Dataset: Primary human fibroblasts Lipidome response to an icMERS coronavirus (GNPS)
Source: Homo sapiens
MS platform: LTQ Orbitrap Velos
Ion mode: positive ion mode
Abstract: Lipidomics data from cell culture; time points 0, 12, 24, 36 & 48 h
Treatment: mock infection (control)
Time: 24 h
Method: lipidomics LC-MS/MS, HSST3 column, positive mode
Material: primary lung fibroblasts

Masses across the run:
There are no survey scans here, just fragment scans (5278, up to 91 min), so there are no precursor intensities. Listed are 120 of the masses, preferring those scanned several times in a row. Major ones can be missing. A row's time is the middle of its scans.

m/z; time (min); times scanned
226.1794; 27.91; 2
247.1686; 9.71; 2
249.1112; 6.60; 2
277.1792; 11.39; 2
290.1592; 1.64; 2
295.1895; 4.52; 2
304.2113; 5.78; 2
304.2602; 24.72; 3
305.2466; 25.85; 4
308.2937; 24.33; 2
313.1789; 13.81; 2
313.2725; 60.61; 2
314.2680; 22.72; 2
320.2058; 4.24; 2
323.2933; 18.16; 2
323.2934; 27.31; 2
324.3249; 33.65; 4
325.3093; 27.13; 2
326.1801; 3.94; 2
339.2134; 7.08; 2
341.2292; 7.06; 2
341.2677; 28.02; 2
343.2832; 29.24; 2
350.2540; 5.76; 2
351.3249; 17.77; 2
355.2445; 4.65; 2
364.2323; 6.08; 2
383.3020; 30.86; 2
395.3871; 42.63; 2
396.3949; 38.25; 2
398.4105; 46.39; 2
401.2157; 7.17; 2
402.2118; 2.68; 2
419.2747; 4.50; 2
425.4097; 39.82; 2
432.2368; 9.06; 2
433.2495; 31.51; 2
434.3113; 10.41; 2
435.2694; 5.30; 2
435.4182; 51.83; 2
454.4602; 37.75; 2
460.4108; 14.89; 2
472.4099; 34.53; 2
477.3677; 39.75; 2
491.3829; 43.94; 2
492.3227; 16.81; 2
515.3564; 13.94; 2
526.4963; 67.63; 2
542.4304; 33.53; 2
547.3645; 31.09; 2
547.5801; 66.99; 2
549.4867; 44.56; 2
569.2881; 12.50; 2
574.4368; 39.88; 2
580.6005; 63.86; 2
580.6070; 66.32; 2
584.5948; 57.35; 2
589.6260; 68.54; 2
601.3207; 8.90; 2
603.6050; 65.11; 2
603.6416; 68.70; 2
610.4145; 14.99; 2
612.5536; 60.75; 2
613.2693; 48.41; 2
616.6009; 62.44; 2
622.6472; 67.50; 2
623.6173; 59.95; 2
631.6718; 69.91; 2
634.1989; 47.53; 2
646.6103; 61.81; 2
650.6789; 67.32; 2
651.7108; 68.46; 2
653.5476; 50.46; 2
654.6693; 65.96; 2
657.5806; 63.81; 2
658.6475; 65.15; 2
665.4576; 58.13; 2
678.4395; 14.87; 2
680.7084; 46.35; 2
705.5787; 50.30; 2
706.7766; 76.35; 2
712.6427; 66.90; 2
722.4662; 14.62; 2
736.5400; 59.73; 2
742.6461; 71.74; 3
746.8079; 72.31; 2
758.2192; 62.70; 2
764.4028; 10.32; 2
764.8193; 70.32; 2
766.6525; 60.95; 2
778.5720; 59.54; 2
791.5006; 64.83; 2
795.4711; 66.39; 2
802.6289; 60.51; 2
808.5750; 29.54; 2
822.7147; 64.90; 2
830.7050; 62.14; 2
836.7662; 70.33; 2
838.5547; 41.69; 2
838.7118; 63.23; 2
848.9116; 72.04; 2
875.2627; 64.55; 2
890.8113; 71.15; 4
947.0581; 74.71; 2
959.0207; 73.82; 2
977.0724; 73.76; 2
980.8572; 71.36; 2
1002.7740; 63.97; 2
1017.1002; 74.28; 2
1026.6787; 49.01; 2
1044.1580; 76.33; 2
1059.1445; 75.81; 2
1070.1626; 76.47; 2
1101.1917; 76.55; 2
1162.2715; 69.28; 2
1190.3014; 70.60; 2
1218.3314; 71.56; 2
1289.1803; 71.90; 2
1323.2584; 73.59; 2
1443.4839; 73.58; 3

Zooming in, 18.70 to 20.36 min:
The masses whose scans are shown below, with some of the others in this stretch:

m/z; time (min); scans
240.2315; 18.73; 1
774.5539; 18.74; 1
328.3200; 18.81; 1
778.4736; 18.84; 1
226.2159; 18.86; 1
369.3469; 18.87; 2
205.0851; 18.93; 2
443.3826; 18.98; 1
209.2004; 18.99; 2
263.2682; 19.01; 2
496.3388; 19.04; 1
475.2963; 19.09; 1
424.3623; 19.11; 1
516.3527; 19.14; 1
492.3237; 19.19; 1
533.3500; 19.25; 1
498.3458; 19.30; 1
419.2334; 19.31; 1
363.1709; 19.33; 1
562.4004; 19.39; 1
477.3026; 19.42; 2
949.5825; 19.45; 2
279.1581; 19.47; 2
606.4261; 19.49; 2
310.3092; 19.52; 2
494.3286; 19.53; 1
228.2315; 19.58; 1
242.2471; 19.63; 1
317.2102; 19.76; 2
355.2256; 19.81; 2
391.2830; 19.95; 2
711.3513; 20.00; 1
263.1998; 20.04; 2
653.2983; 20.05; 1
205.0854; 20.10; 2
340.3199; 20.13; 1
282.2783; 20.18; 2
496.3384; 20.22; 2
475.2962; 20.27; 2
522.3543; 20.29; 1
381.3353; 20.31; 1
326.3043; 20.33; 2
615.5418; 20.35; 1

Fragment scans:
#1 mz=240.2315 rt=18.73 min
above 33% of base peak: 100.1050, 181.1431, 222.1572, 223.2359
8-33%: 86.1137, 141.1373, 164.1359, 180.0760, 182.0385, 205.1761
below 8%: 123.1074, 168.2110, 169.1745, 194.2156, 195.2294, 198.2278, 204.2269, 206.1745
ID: Best ion formula, uncertain: C15H30NO+. A better scan would help confirm this. Much of the strong signal is not assigned to this ion.

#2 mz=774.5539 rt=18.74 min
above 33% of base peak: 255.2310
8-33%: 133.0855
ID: [M+NH4]+ of C38H76O14; a weak lead is CCCCCCCCCCCCCC(=O)OCCOCCOCCOCCOCCOCCOCCOCCOCCOCCOCCOCCO or something close to it. Confidence 0.51.
Peak assignments:
  m/z 133.0855 C6H13O3+
  m/z 255.2310 C16H31O2+
Chance of each structure for C38H76O14 [M+NH4]+:
  CCCCCCCCCCCCCC(=O)OCCOCCOCCOCCOCCOCCOCCOCCOCCOCCOCCOCCO, p=0.32
  other, p=0.68

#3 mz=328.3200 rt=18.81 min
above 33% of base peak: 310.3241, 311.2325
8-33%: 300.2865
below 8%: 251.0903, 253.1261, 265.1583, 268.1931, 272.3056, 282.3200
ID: Best ion formula, uncertain: C20H42NO2+. Much of the strong signal is not assigned to this ion.

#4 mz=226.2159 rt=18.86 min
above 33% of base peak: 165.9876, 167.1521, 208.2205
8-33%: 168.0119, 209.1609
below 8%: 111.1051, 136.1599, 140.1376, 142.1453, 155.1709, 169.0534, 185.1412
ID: Best ion formula, uncertain: C14H28NO+. A better scan would help confirm this. Much of the strong signal is not assigned to this ion.

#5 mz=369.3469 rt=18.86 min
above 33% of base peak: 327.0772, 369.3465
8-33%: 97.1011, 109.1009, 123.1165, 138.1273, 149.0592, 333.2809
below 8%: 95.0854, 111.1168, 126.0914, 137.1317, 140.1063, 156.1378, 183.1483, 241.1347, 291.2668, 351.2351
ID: Low-mass fragments fit 138.1273 C9H16N+, 137.1317 C10H17+, 126.0914 C7H12NO+, 123.1165 C9H15+, 111.1168 C8H15+, 109.1009 C8H13+, 97.1011 C7H13+, 95.0854 C7H11+. No confident formula. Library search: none.

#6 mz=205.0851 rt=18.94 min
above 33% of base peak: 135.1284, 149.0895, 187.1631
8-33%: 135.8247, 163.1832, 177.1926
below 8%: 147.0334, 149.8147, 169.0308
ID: The ion is C12H13O3+. A better scan would help confirm this. Much of the strong signal is not assigned to this ion.

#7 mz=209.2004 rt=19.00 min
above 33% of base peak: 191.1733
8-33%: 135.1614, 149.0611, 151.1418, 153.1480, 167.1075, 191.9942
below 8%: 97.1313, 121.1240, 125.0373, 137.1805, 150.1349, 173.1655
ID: The ion is C13H25N2+. A better scan would help confirm this. Much of the strong signal is not assigned to this ion.

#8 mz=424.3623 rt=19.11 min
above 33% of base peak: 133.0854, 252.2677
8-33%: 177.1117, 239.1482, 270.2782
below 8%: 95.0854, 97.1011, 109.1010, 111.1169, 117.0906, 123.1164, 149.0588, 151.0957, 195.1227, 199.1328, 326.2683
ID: [M+NH4]+ of C22H46O6; probably Laureth-5, CCCCCCCCCCCCOCCOCCOCCOCCOCCO or a near isomer. Confidence 0.89. Likely class: Organooxygen compounds.
Peak assignments:
  m/z 97.1011 C7H13+
  m/z 109.1010 C8H13+
  m/z 111.1169 C8H15+
  m/z 123.1164 C9H15+
  m/z 151.0957 C6H15O4+
  m/z 195.1227 C8H19O5+
  m/z 239.1482 C10H23O6+
Chance of each structure for C22H46O6 [M+NH4]+:
  Laureth-5, CCCCCCCCCCCCOCCOCCOCCOCCOCCO, p=0.46
  other, p=0.54

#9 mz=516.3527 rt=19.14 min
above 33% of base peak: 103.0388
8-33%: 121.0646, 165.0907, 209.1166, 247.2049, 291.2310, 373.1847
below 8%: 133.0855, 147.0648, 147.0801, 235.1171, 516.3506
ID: Likely formula C27H46O8 ([M+NH4]+, ion C27H50NO8+). A better scan would help confirm this. Confidence 0.86.
Peak assignments:
  m/z 103.0388 C4H7O3+
  m/z 121.0646 C8H9O+
  m/z 147.0648 C6H11O4+
  m/z 165.0907 C10H13O2+
  m/z 209.1166 C12H17O3+
  m/z 235.1171 C10H19O6+
  m/z 247.2049 C17H27O+
  m/z 291.2310 C19H31O2+
  m/z 373.1847 C18H29O8+
  m/z 516.3506 precursor
Chance of each structure for C27H46O8 [M+NH4]+:
  CCCCCCCCCc1ccc(OCCOCCOCCOCCOCCOCC(=O)O)cc1, p=0.26
  CCCCCCC(C)(C)c1ccc(OCCOCCOCCOCCOCCOCC(=O)O)cc1 (in silico), p=0.05
  CCC(C)CCC(CC)c1ccc(OCCOCCOCCOCCOCCOCC(=O)O)cc1, p=0.03
  other, p=0.66

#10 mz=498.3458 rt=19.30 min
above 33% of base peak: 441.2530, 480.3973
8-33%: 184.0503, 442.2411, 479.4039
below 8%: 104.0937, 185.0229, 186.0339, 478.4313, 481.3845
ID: Best ion formula, uncertain: C24H51NO7P+. What was isolated is the M+2 isotope of that ion.

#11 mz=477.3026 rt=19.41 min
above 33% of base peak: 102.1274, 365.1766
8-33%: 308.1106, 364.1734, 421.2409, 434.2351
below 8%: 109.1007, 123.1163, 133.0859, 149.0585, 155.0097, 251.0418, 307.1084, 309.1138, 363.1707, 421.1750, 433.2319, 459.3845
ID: Mass differences fit C4H8 to 421.2409. Low-mass fragments fit 102.1274 C6H16N+. No confident formula. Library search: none.

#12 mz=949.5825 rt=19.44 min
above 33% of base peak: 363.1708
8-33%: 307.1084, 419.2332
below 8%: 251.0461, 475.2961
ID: Best ion formula, uncertain: C56H87O8P2+. Confidence 0.76.
Peak assignments:
  m/z 307.1084 C16H20O4P+
  m/z 363.1708 C20H28O4P+

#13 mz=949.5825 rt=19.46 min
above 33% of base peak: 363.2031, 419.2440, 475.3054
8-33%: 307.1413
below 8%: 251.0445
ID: Best ion formula, uncertain: C56H87O8P2+. A better scan would help confirm this.

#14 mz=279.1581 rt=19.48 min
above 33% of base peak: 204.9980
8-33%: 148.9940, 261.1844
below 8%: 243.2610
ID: The ion is C16H23O4+. A better scan would help confirm this. Much of the strong signal is not assigned to this ion.

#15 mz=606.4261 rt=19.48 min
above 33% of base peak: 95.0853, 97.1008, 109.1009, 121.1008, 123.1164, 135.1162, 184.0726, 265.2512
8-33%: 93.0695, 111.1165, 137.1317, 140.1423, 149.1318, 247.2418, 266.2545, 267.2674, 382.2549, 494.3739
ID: Low-mass fragments fit 149.1318 C11H17+, 140.1423 C9H18N+, 137.1317 C10H17+, 135.1162 C10H15+, 123.1164 C9H15+, 121.1008 C9H13+, 111.1165 C8H15+, 109.1009 C8H13+, 97.1008 C7H13+, 95.0853 C7H11+, 93.0695 C7H9+. Tentative formulas, best first: C35H61NO5P+ 0.20. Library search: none.

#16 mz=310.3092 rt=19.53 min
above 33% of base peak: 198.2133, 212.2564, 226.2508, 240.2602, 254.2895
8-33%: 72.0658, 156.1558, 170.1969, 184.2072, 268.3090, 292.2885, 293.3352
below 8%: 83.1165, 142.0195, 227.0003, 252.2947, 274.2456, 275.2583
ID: Best ion formula, uncertain: C20H40NO+. Much of the strong signal is not assigned to this ion.

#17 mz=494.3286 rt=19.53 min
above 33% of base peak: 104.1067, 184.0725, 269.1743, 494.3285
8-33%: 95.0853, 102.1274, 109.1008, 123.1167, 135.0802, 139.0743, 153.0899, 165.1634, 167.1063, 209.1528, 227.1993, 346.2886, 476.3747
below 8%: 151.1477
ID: Tentative formulas, best first: C28H48NO4S+ 0.64. Under C28H48NO4S+: peaks explained: 269.1743 C15H25O4+, 227.1993 C14H27O2+, 209.1528 C13H21O2+, 167.1063 C10H15O2+, 165.1634 C12H21+, 153.0899 C9H13O2+, 151.1477 C11H19+, 139.0743 C8H11O2+, 135.0802 C9H11O+, 123.1167 C9H15+, 109.1008 C8H13+, 104.1067 C5H14NO+, 102.1274 C6H16N+, 95.0853 C7H11+. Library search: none.

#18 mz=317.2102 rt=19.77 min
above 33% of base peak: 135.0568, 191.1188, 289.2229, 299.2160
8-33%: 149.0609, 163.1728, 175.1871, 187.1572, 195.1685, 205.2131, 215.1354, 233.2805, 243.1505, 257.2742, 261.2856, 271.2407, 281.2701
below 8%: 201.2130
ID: The ion is C20H29O3+. A better scan would help confirm this. Much of the strong signal is not assigned to this ion.

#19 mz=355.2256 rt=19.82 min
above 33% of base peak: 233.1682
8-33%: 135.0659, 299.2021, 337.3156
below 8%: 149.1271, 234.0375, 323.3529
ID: The ion is C23H31O3+. A better scan would help confirm this. Much of the strong signal is not assigned to this ion.

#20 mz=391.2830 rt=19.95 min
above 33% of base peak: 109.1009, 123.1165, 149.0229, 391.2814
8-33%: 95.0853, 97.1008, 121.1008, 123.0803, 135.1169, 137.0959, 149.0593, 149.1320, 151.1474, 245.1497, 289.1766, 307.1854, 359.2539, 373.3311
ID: Best ion formula, uncertain: C24H39O4+. Confidence 0.90.
Peak assignments:
  m/z 95.0853 C7H11+
  m/z 97.1008 C7H13+
  m/z 109.1009 C8H13+
  m/z 121.1008 C9H13+
  m/z 123.0803 C8H11O+
  m/z 123.1165 C9H15+
  m/z 135.1169 C10H15+
  m/z 137.0959 C9H13O+
  m/z 149.0229 C8H5O3+
  m/z 149.0593 C9H9O2+
  m/z 149.1320 C11H17+
  m/z 151.1474 C11H19+
  m/z 391.2814 precursor

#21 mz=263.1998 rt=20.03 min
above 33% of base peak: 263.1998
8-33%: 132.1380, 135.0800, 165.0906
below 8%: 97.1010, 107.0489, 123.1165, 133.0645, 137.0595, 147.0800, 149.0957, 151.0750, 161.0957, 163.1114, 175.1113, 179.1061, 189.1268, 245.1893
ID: Likely formula C17H26O2 ([M+H]+, ion C17H27O2+). Confidence 0.76.
Peak assignments:
  m/z 97.1010 C7H13+
  m/z 107.0489 C7H7O+
  m/z 123.1165 C9H15+
  m/z 133.0645 C9H9O+
  m/z 135.0800 C9H11O+
  m/z 137.0595 C8H9O2+
  m/z 147.0800 C10H11O+
  m/z 149.0957 C10H13O+
  m/z 151.0750 C9H11O2+
  m/z 161.0957 C11H13O+
  m/z 163.1114 C11H15O+
  m/z 165.0906 C10H13O2+ loss of C7H14
  m/z 175.1113 C12H15O+ loss of C5H12O
  m/z 179.1061 C11H15O2+ loss of C6H12
  m/z 189.1268 C13H17O+ loss of C4H10O
  m/z 245.1893 C17H25O+ loss of H2O
  m/z 263.1998 precursor

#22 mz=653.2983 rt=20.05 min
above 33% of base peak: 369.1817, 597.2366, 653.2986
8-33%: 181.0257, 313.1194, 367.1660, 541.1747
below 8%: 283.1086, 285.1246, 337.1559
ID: Best ion formula, uncertain: C33H51O9P2+. Confidence 0.58.
Peak assignments:
  m/z 181.0257 C5H10O5P+
  m/z 283.1086 C14H20O4P+
  m/z 313.1194 C15H22O5P+
  m/z 367.1660 C19H28O5P+
  m/z 369.1817 C19H30O5P+
  m/z 541.1747 C25H35O9P2+
  m/z 597.2366 C29H43O9P2+ loss of C4H8
  m/z 653.2986 precursor

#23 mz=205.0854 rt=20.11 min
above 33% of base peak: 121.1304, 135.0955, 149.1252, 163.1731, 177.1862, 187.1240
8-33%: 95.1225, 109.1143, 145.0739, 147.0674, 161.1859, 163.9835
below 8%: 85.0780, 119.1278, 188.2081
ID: The ion is C12H13O3+. A better scan would help confirm this. Much of the strong signal is not assigned to this ion.

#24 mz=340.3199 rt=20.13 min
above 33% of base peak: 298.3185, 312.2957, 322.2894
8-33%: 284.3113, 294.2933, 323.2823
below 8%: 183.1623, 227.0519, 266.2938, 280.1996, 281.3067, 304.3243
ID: Best ion formula, uncertain: C21H42NO2+.

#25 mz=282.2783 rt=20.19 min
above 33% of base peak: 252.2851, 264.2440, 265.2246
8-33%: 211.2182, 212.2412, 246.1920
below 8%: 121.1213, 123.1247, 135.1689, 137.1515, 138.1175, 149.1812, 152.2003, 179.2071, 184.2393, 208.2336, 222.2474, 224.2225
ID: The ion is C18H36NO+. Much of the strong signal is not assigned to this ion.

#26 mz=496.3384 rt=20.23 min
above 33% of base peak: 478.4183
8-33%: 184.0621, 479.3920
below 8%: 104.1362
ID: The ion is C24H51NO7P+. A better scan would help confirm this. Much of the strong signal is not assigned to this ion.

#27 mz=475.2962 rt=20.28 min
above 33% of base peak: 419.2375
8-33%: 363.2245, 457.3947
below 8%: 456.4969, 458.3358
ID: The ion is C28H44O4P+. A better scan would help confirm this.

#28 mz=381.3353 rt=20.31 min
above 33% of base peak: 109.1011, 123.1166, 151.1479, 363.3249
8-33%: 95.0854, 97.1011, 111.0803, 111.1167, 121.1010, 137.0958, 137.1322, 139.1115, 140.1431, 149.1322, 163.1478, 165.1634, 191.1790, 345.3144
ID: Likely formula C24H44O3 ([M+H]+, ion C24H45O3+). Confidence 0.81.
Peak assignments:
  m/z 95.0854 C7H11+
  m/z 97.1011 C7H13+
  m/z 109.1011 C8H13+
  m/z 111.0803 C7H11O+
  m/z 111.1167 C8H15+
  m/z 121.1010 C9H13+
  m/z 123.1166 C9H15+
  m/z 137.0958 C9H13O+
  m/z 137.1322 C10H17+
  m/z 139.1115 C9H15O+
  m/z 149.1322 C11H17+
  m/z 151.1479 C11H19+
  m/z 163.1478 C12H19+
  m/z 165.1634 C12H21+
  m/z 191.1790 C14H23+
  m/z 345.3144 C24H41O+ loss of 2 H2O
  m/z 363.3249 C24H43O2+ loss of H2O

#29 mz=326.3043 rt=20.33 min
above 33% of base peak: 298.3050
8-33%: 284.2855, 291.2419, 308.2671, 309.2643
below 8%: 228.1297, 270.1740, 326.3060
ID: Best ion formula, uncertain: C20H40NO2+. A better scan would help confirm this.

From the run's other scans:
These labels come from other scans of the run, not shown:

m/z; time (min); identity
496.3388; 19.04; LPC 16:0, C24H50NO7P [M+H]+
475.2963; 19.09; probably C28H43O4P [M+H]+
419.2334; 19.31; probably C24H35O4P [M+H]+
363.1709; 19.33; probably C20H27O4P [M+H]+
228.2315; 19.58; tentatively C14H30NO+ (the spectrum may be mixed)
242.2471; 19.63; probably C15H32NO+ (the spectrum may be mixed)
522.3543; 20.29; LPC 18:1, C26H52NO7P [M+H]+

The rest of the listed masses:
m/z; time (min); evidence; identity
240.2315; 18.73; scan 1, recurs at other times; tentatively C15H30NO+ (the spectrum may be mixed) (perhaps background, or a peak's tail)
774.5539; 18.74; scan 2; tentatively CCCCCCCCCCCCCC(=O)OCCOCCOCCOCCOCCOCCOCCOCCOCCOCCOCCOCCO or an isomer, C38H76O14 [M+NH4]+, usually a lab contaminant
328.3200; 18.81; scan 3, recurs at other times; tentatively C20H42NO2+ (the spectrum may be mixed) (perhaps background, or a peak's tail)
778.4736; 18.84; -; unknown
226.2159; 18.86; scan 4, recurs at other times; tentatively C14H28NO+ (the spectrum may be mixed) (perhaps background, or a peak's tail)
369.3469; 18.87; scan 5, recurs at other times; unknown (perhaps background, or a peak's tail)
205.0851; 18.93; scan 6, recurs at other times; probably C12H13O3+ (the spectrum may be mixed) (perhaps background, or a peak's tail)
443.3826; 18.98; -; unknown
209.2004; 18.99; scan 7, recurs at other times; probably C13H25N2+ (the spectrum may be mixed) (perhaps background, or a peak's tail)
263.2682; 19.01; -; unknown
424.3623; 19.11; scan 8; likely Laureth-5 or an isomer, C22H46O6 [M+NH4]+, usually a lab contaminant
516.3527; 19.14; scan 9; probably C27H46O8 [M+NH4]+
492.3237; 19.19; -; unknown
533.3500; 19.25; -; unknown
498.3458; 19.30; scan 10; perhaps an isotope peak of C24H51NO7P+
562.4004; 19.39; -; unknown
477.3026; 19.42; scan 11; unknown
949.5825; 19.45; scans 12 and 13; tentatively C56H87O8P2+
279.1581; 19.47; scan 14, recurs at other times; probably C16H23O4+ (the spectrum may be mixed) (perhaps background, or a peak's tail)
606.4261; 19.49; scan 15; unknown
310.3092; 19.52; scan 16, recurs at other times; tentatively C20H40NO+ (the spectrum may be mixed) (perhaps background, or a peak's tail)
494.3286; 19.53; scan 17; unknown
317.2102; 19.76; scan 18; probably C20H29O3+ (the spectrum may be mixed)
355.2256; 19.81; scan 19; probably C23H31O3+ (the spectrum may be mixed)
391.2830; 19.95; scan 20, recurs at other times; tentatively C24H39O4+ (perhaps background, or a peak's tail)
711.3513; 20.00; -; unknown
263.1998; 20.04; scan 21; probably C17H26O2 [M+H]+
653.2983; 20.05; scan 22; tentatively C33H51O9P2+
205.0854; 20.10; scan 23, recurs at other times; probably C12H13O3+ (the spectrum may be mixed) (perhaps background, or a peak's tail)
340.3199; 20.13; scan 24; tentatively C21H42NO2+
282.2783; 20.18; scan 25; probably C18H36NO+ (the spectrum may be mixed)
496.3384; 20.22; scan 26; probably C24H51NO7P+ (the spectrum may be mixed)
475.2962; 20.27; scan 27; probably C28H44O4P+
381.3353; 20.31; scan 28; probably C24H44O3 [M+H]+
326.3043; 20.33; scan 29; tentatively C20H40NO2+
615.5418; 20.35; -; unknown